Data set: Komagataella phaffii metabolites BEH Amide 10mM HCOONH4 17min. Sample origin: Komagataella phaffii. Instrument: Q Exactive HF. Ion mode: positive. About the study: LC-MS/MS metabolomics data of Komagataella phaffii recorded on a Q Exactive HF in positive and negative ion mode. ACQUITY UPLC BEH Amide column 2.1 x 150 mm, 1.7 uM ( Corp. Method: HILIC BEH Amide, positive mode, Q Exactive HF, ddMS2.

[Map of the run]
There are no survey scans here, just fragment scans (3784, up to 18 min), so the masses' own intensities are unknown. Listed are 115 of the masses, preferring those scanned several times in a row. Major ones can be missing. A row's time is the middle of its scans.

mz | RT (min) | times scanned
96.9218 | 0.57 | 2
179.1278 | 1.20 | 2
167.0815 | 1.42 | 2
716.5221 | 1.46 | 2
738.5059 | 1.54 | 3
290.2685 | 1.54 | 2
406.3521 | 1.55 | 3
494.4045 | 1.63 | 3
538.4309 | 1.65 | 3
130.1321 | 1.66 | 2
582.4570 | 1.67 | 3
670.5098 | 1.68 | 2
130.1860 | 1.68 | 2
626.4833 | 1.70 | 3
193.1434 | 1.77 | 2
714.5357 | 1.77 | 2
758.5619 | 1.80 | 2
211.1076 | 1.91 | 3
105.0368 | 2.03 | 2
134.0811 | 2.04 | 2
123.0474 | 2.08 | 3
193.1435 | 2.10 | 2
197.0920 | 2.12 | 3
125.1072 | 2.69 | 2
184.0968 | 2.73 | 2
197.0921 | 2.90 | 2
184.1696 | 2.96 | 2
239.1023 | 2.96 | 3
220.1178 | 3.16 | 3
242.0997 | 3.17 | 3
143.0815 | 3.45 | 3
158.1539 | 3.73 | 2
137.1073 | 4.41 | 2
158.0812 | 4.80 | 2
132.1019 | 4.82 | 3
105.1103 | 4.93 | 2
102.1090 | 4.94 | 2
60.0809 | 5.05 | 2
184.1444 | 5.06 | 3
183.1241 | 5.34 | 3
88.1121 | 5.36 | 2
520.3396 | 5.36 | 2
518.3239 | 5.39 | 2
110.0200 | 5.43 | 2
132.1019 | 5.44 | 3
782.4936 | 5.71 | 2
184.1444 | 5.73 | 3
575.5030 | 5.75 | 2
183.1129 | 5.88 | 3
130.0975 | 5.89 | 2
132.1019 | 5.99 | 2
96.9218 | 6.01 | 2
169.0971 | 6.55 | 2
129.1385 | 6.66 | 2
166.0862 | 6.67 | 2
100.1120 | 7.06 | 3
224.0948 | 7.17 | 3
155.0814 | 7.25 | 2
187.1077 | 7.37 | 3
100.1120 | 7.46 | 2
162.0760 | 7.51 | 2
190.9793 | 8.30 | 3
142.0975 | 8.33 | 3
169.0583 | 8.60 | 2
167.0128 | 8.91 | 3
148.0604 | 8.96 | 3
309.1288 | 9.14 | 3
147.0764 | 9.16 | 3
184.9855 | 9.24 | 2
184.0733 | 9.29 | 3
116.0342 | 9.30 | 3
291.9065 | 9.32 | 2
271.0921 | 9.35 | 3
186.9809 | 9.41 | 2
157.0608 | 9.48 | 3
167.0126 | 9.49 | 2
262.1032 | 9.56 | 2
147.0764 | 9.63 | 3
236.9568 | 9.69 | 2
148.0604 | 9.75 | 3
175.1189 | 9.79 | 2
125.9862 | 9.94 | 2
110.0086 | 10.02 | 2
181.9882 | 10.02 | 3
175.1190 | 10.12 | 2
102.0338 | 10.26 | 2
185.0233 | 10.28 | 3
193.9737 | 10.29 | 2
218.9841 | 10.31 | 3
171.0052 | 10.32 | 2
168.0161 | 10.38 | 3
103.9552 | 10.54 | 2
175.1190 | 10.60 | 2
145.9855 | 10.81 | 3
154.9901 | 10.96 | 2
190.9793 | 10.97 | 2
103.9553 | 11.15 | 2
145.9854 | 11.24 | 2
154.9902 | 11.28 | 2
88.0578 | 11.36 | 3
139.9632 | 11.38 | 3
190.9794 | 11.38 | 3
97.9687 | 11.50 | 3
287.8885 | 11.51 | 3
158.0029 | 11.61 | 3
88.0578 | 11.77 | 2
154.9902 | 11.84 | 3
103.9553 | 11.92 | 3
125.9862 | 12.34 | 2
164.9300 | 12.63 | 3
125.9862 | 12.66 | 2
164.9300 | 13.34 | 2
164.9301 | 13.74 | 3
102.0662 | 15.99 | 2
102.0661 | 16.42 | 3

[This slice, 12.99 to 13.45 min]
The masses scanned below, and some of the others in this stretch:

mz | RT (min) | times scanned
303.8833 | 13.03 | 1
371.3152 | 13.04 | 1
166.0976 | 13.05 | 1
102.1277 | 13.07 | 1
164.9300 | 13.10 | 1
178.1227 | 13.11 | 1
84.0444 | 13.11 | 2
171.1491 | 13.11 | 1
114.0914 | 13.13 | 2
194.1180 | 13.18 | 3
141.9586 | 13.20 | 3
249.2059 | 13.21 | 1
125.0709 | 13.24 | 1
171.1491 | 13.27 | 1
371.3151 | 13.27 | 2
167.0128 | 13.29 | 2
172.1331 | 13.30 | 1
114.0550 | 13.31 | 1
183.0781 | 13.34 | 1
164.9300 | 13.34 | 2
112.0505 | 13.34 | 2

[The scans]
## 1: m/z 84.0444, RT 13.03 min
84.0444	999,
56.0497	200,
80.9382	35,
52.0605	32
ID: C4H6NO+; most likely C4H5NO as [M+H]+. No structure assigned. Confidence 0.90.
Peak assignments: 84.0444: C4H6NO+ (precursor); 56.0497: C3H6N+ (loss of CO)
Chance of each structure for C4H5NO [M+H]+: 3-methylideneazetidin-2-one, C=C1CNC1=O (0.08); allyl isocyanate, C=CCN=C=O (0.04); 3-ethenylaziridin-2-one, C=CC1NC1=O (0.03); something else (0.85)

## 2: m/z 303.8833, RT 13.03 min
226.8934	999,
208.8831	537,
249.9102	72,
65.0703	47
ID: Likely inorganic or metal-containing ion. Confidence 0.65.

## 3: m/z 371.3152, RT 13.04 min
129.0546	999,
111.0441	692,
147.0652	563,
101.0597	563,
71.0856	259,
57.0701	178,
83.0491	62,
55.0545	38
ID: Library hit: Di(2-ethylhexyl) adipate; C22H42O4; [M+H]+; CCCCC(CC)COC(=O)CCCCC(=O)OCC(CC)CCCC.
Peak assignments: 147.0652: C6H11O4+; 129.0546: C6H9O3+; 111.0441: C6H7O2+; 101.0597: C5H9O2+; 83.0491: C5H7O+; 71.0856: C5H11+; 57.0701: C4H9+ (*CCCC); 55.0545: C4H7+

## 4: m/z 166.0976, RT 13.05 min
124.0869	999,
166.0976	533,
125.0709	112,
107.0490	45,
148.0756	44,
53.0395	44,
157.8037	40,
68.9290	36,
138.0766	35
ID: C8H12N3O+; most likely C8H11N3O as [M+H]+. No structure assigned. Confidence 0.97. Class: Organonitrogen compounds.
Peak assignments: 166.0976: C8H12N3O+ (precursor); 125.0709: C6H9N2O+ (loss of C2H3N); 124.0869: C6H10N3+ (loss of C2H2O); 107.0490: C7H7O+ (loss of CH5N3); 53.0395: C4H5+
Chance of each structure for C8H11N3O [M+H]+: N-(2,5-dimethylpyrimidin-4-yl)acetamide, CC(=O)Nc1nc(C)ncc1C (in silico) (0.08); N-(2,6-dimethylpyrimidin-4-yl)acetamide, CC(=O)Nc1cc(C)nc(C)n1 (in silico) (0.06); N-(4,6-dimethylpyrimidin-2-yl)acetamide, CC(=O)Nc1nc(C)cc(C)n1 (0.06); something else (0.80)

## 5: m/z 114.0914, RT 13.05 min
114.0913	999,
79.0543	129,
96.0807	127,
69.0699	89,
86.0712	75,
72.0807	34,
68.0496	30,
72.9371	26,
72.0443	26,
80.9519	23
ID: C6H12NO+; most likely C6H11NO as [M+H]+. No structure assigned. Confidence 0.74.
Peak assignments: 114.0913: C6H12NO+ (precursor); 96.0807: C6H10N+ (loss of H2O); 79.0543: C6H7+ (loss of H2O + NH3); 72.0807: C4H10N+ (loss of C2H2O); 72.0443: C3H6NO+ (loss of C3H6); 69.0699: C5H9+ (loss of CH3NO); 68.0496: C4H6N+ (loss of C2H6O)
Chance of each structure: Caprolactam, OC1=NCCCCC1 as [M+H]+ (0.33); Aminocaproic acid, NCCCCCC(=O)O as [M+H-H2O]+ (0.04); something else (0.63)

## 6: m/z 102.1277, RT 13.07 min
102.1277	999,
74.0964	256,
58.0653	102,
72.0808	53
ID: C6H16N+; most likely C6H15N as [M+H]+. No structure assigned. Confidence 0.92.
Peak assignments: 102.1277: C6H16N+ (precursor); 74.0964: C4H12N+ (loss of C2H4); 72.0808: C4H10N+ (loss of C2H6); 58.0653: C3H8N+ (loss of C3H8)
Chance of each structure for C6H15N [M+H]+: Triethylamine, CCN(CC)CC (0.45); something else (0.55)

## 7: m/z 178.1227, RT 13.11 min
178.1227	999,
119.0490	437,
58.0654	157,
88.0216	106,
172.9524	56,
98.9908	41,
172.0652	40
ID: Ion formula C11H16NO+; adduct and structure open. Confidence 1.00.
Peak assignments: 178.1227: C11H16NO+ (precursor); 119.0490: C8H7O+ (loss of C3H9N); 58.0654: C3H8N+
Chance of each structure for C11H16NO [M]+: (3-formylphenyl)methyl-trimethylazanium, C[N+](C)(C)Cc1cccc(C=O)c1 (0.17); (2-formylphenyl)methyl-trimethylazanium, C[N+](C)(C)Cc1ccccc1C=O (0.17); trimethyl(phenacyl)azanium, C[N+](C)(C)CC(=O)c1ccccc1 (0.16); (4-formylphenyl)methyl-trimethylazanium, C[N+](C)(C)Cc1ccc(C=O)cc1 (0.04); something else (0.46)

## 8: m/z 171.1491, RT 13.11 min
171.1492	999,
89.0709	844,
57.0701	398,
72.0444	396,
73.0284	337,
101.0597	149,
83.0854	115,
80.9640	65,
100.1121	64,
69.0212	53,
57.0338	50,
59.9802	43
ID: C9H19N2O+; most likely C9H18N2O as [M+H]+. No structure assigned. Confidence 0.91.
Peak assignments: 171.1492: C9H19N2O+ (precursor); 100.1121: C6H14N+ (loss of C3H5NO); 89.0709: C3H9N2O+ (loss of C6H10); 83.0854: C6H11+ (loss of C3H8N2O); 72.0444: C3H6NO+ (loss of C6H13N); 57.0701: C4H9+; 57.0338: C3H5O+
Chance of each structure for C9H18N2O [M+H]+: 3-Cyclohexyl-1,1-dimethylurea, CN(C)C(=O)NC1CCCCC1 (0.15); something else (0.85)

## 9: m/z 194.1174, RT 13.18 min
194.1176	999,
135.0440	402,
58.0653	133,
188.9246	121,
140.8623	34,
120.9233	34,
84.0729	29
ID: [M]+ of C11H16NO2; best candidate, uncertain: (4-carboxyphenyl)methyl-trimethylazanium, C[N+](C)(C)Cc1ccc(C(=O)O)cc1. Confidence 0.65.
Peak assignments: 194.1176: C11H16NO2+ (precursor); 135.0440: C8H7O2+ (loss of C3H9N); 58.0653: C3H8N+
Chance of each structure for C11H16NO2 [M]+: (4-carboxyphenyl)methyl-trimethylazanium, C[N+](C)(C)Cc1ccc(C(=O)O)cc1 (0.65); (3-carboxyphenyl)methyl-trimethylazanium, C[N+](C)(C)Cc1cccc(C(=O)O)c1 (0.03); something else (0.32)

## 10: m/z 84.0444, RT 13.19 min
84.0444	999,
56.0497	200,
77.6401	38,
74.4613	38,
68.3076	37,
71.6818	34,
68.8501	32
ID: C4H6NO+; most likely C4H5NO as [M+H]+. No structure assigned. A better scan would help confirm this. Confidence 0.84.
Peak assignments: 84.0444: C4H6NO+ (precursor); 56.0497: C3H6N+ (loss of CO)
Chance of each structure for C4H5NO [M+H]+: 3-methylideneazetidin-2-one, C=C1CNC1=O (0.07); allyl isocyanate, C=CCN=C=O (0.04); 3-ethenylaziridin-2-one, C=CC1NC1=O (0.03); something else (0.86)

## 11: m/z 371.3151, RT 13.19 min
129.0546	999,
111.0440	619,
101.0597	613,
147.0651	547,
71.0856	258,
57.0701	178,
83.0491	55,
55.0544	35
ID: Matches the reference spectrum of Di(2-ethylhexyl) adipate. Formula C22H42O4, ion [M+H]+, structure CCCCC(CC)COC(=O)CCCCC(=O)OCC(CC)CCCC. Regioisomers cannot be ruled out by MS2.
Peak assignments: 147.0651: C6H11O4+; 129.0546: C6H9O3+; 111.0440: C6H7O2+; 101.0597: C5H9O2+; 83.0491: C5H7O+; 71.0856: C5H11+; 57.0701: C4H9+ (*CCCC); 55.0544: C4H7+

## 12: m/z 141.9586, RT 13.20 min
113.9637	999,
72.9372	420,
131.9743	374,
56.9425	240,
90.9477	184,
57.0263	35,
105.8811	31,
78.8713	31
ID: Likely inorganic or metal-containing ion. Confidence 0.80.

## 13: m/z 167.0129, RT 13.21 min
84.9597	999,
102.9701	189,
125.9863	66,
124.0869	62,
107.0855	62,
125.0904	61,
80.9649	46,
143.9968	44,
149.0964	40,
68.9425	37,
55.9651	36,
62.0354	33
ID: Probably not a sample metabolite as such: calcium adduct ion, CaC5H7N2O2+. A better scan would help confirm this. Confidence 0.87.

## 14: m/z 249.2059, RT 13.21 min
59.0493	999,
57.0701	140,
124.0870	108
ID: C13H29O4+; most likely C13H28O4 as [M+H]+. No structure assigned. Confidence 0.99. Class: Organooxygen compounds.
Peak assignments: 59.0493: C3H7O+; 57.0701: C4H9+
Chance of each structure for C13H28O4 [M+H]+: Tri(propylene glycol) butyl ether, CCCCOCC(C)OCC(C)OCC(C)O (0.11); 2-[2-(2-butoxypropoxy)propoxy]propan-1-ol, CCCCOC(C)COC(C)COC(C)CO (0.04); 3-[3-(3-butoxypropoxy)propoxy]propan-1-ol, CCCCOCCCOCCCOCCCO (0.03); something else (0.82)

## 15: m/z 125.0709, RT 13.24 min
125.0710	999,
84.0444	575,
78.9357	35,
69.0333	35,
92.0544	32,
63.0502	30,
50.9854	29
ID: Ion formula C6H9N2O+; adduct and structure open. Confidence 0.97.
Peak assignments: 125.0710: C6H9N2O+ (precursor); 84.0444: C4H6NO+ (loss of C2H3N); 69.0333: C4H5O+ (loss of C2H4N2)

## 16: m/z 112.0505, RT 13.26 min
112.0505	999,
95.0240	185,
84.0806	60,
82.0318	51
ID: C4H6N3O+; most likely C4H5N3O as [M+H]+. No structure assigned. Confidence 0.98.
Peak assignments: 112.0505: C4H6N3O+ (precursor); 95.0240: C4H3N2O+ (loss of NH3)
Chance of each structure for C4H5N3O [M+H]+: Cytosine, N=c1ccnc(O)[nH]1 (0.36); something else (0.64)

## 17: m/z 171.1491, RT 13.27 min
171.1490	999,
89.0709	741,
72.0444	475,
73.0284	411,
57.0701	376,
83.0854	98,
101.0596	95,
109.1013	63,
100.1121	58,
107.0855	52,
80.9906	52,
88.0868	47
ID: C9H19N2O+; most likely C9H18N2O as [M+H]+. No structure assigned. Confidence 0.92.
Peak assignments: 171.1490: C9H19N2O+ (precursor); 109.1013: C8H13+ (loss of CH6N2O); 107.0855: C8H11+; 100.1121: C6H14N+ (loss of C3H5NO); 89.0709: C3H9N2O+ (loss of C6H10); 83.0854: C6H11+ (loss of C3H8N2O); 72.0444: C3H6NO+ (loss of C6H13N); 57.0701: C4H9+
Chance of each structure for C9H18N2O [M+H]+: 3-Cyclohexyl-1,1-dimethylurea, CN(C)C(=O)NC1CCCCC1 (0.15); something else (0.85)

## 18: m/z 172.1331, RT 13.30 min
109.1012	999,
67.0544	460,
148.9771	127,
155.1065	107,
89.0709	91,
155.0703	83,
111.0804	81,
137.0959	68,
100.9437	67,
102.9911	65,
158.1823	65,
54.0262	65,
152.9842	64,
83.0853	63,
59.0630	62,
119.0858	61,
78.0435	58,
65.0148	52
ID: Ion formula C9H18NO2+; adduct and structure open. Confidence 1.00.
Peak assignments: 155.1065: C9H15O2+ (loss of NH3); 137.0959: C9H13O+ (loss of H2O + NH3); 119.0858: C9H11+ (loss of 2 H2O + NH3); 111.0804: C7H11O+ (loss of C2H7NO); 109.1012: C8H13+ (loss of CH5NO2); 83.0853: C6H11+ (loss of C3H7NO2); 67.0544: C5H7+

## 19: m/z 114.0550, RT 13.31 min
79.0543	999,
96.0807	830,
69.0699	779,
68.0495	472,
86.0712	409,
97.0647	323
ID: C5H8NO2+; most likely C5H7NO2 as [M+H]+. No structure assigned.

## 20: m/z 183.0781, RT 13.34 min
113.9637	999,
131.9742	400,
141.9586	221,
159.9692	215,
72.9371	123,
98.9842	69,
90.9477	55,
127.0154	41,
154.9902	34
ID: Ion formula C11H12NaO+; adduct and structure open. This ion alone may not settle the call. Much of the strong signal is not assigned to this ion.

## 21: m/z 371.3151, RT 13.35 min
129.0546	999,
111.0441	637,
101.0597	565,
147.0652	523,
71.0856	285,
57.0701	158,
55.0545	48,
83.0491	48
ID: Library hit: Di(2-ethylhexyl) adipate; C22H42O4; [M+H]+; CCCCC(CC)COC(=O)CCCCC(=O)OCC(CC)CCCC.
Peak assignments: 147.0652: C6H11O4+; 129.0546: C6H9O3+; 111.0441: C6H7O2+; 101.0597: C5H9O2+; 83.0491: C5H7O+; 71.0856: C5H11+; 57.0701: C4H9+ (*CCCC); 55.0545: C4H7+

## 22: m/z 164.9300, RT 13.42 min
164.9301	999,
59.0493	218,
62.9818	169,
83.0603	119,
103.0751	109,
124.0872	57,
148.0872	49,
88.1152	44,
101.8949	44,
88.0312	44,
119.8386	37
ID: No formula scored well. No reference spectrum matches.

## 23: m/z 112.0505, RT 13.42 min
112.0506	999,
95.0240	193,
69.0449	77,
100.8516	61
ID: [M+H]+ of C4H5N3O; a weak lead is Cytosine, N=c1ccnc(O)[nH]1 or something close to it. Confidence 0.52.
Peak assignments: 112.0506: C4H6N3O+ (precursor); 95.0240: C4H3N2O+ (loss of NH3); 69.0449: C3H5N2+ (loss of HNCO)
Chance of each structure for C4H5N3O [M+H]+: Cytosine, N=c1ccnc(O)[nH]1 (0.48); Imexon, NC1=NC(=O)N2CC12 (0.08); something else (0.44)

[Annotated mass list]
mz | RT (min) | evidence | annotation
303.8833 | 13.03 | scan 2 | probably an inorganic or metal-containing ion
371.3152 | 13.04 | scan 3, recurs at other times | putatively Di(2-ethylhexyl) adipate, C22H42O4 [M+H]+, usually a lab contaminant (perhaps background, or a peak's tail)
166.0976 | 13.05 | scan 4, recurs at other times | probably C8H11N3O [M+H]+ (perhaps background, or a peak's tail)
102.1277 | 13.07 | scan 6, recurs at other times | probably C6H15N [M+H]+ (perhaps background, or a peak's tail)
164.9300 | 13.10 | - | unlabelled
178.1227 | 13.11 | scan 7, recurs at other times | C11H16NO+ (perhaps background, or a peak's tail)
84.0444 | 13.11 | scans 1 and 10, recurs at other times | probably C4H5NO [M+H]+ (perhaps background, or a peak's tail)
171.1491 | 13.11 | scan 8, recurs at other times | probably C9H18N2O [M+H]+ (perhaps background, or a peak's tail)
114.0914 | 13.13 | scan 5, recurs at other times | probably C6H11NO [M+H]+ (perhaps background, or a peak's tail)
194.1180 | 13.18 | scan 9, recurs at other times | tentatively (4-carboxyphenyl)methyl-trimethylazanium, C11H16NO2 [M]+, usually a lab contaminant (perhaps background, or a peak's tail)
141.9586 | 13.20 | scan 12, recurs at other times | probably an inorganic or metal-containing ion (perhaps background, or a peak's tail)
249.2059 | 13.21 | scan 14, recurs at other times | probably C13H28O4 [M+H]+ (perhaps background, or a peak's tail)
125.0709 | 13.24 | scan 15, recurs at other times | C6H9N2O+ (perhaps background, or a peak's tail)
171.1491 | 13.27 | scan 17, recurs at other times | probably C9H18N2O [M+H]+ (perhaps background, or a peak's tail)
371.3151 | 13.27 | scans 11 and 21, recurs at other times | putatively Di(2-ethylhexyl) adipate, C22H42O4 [M+H]+, usually a lab contaminant (perhaps background, or a peak's tail)
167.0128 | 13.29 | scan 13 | probably a calcium adduct ion
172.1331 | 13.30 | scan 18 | C9H18NO2+
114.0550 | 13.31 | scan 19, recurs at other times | probably C5H7NO2 [M+H]+ (perhaps background, or a peak's tail)
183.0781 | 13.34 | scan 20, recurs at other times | probably C11H12NaO+ (the spectrum may be mixed) (perhaps background, or a peak's tail)
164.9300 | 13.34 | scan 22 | unlabelled
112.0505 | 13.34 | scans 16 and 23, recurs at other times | tentatively Cytosine or an isomer, C4H5N3O [M+H]+ (perhaps background, or a peak's tail)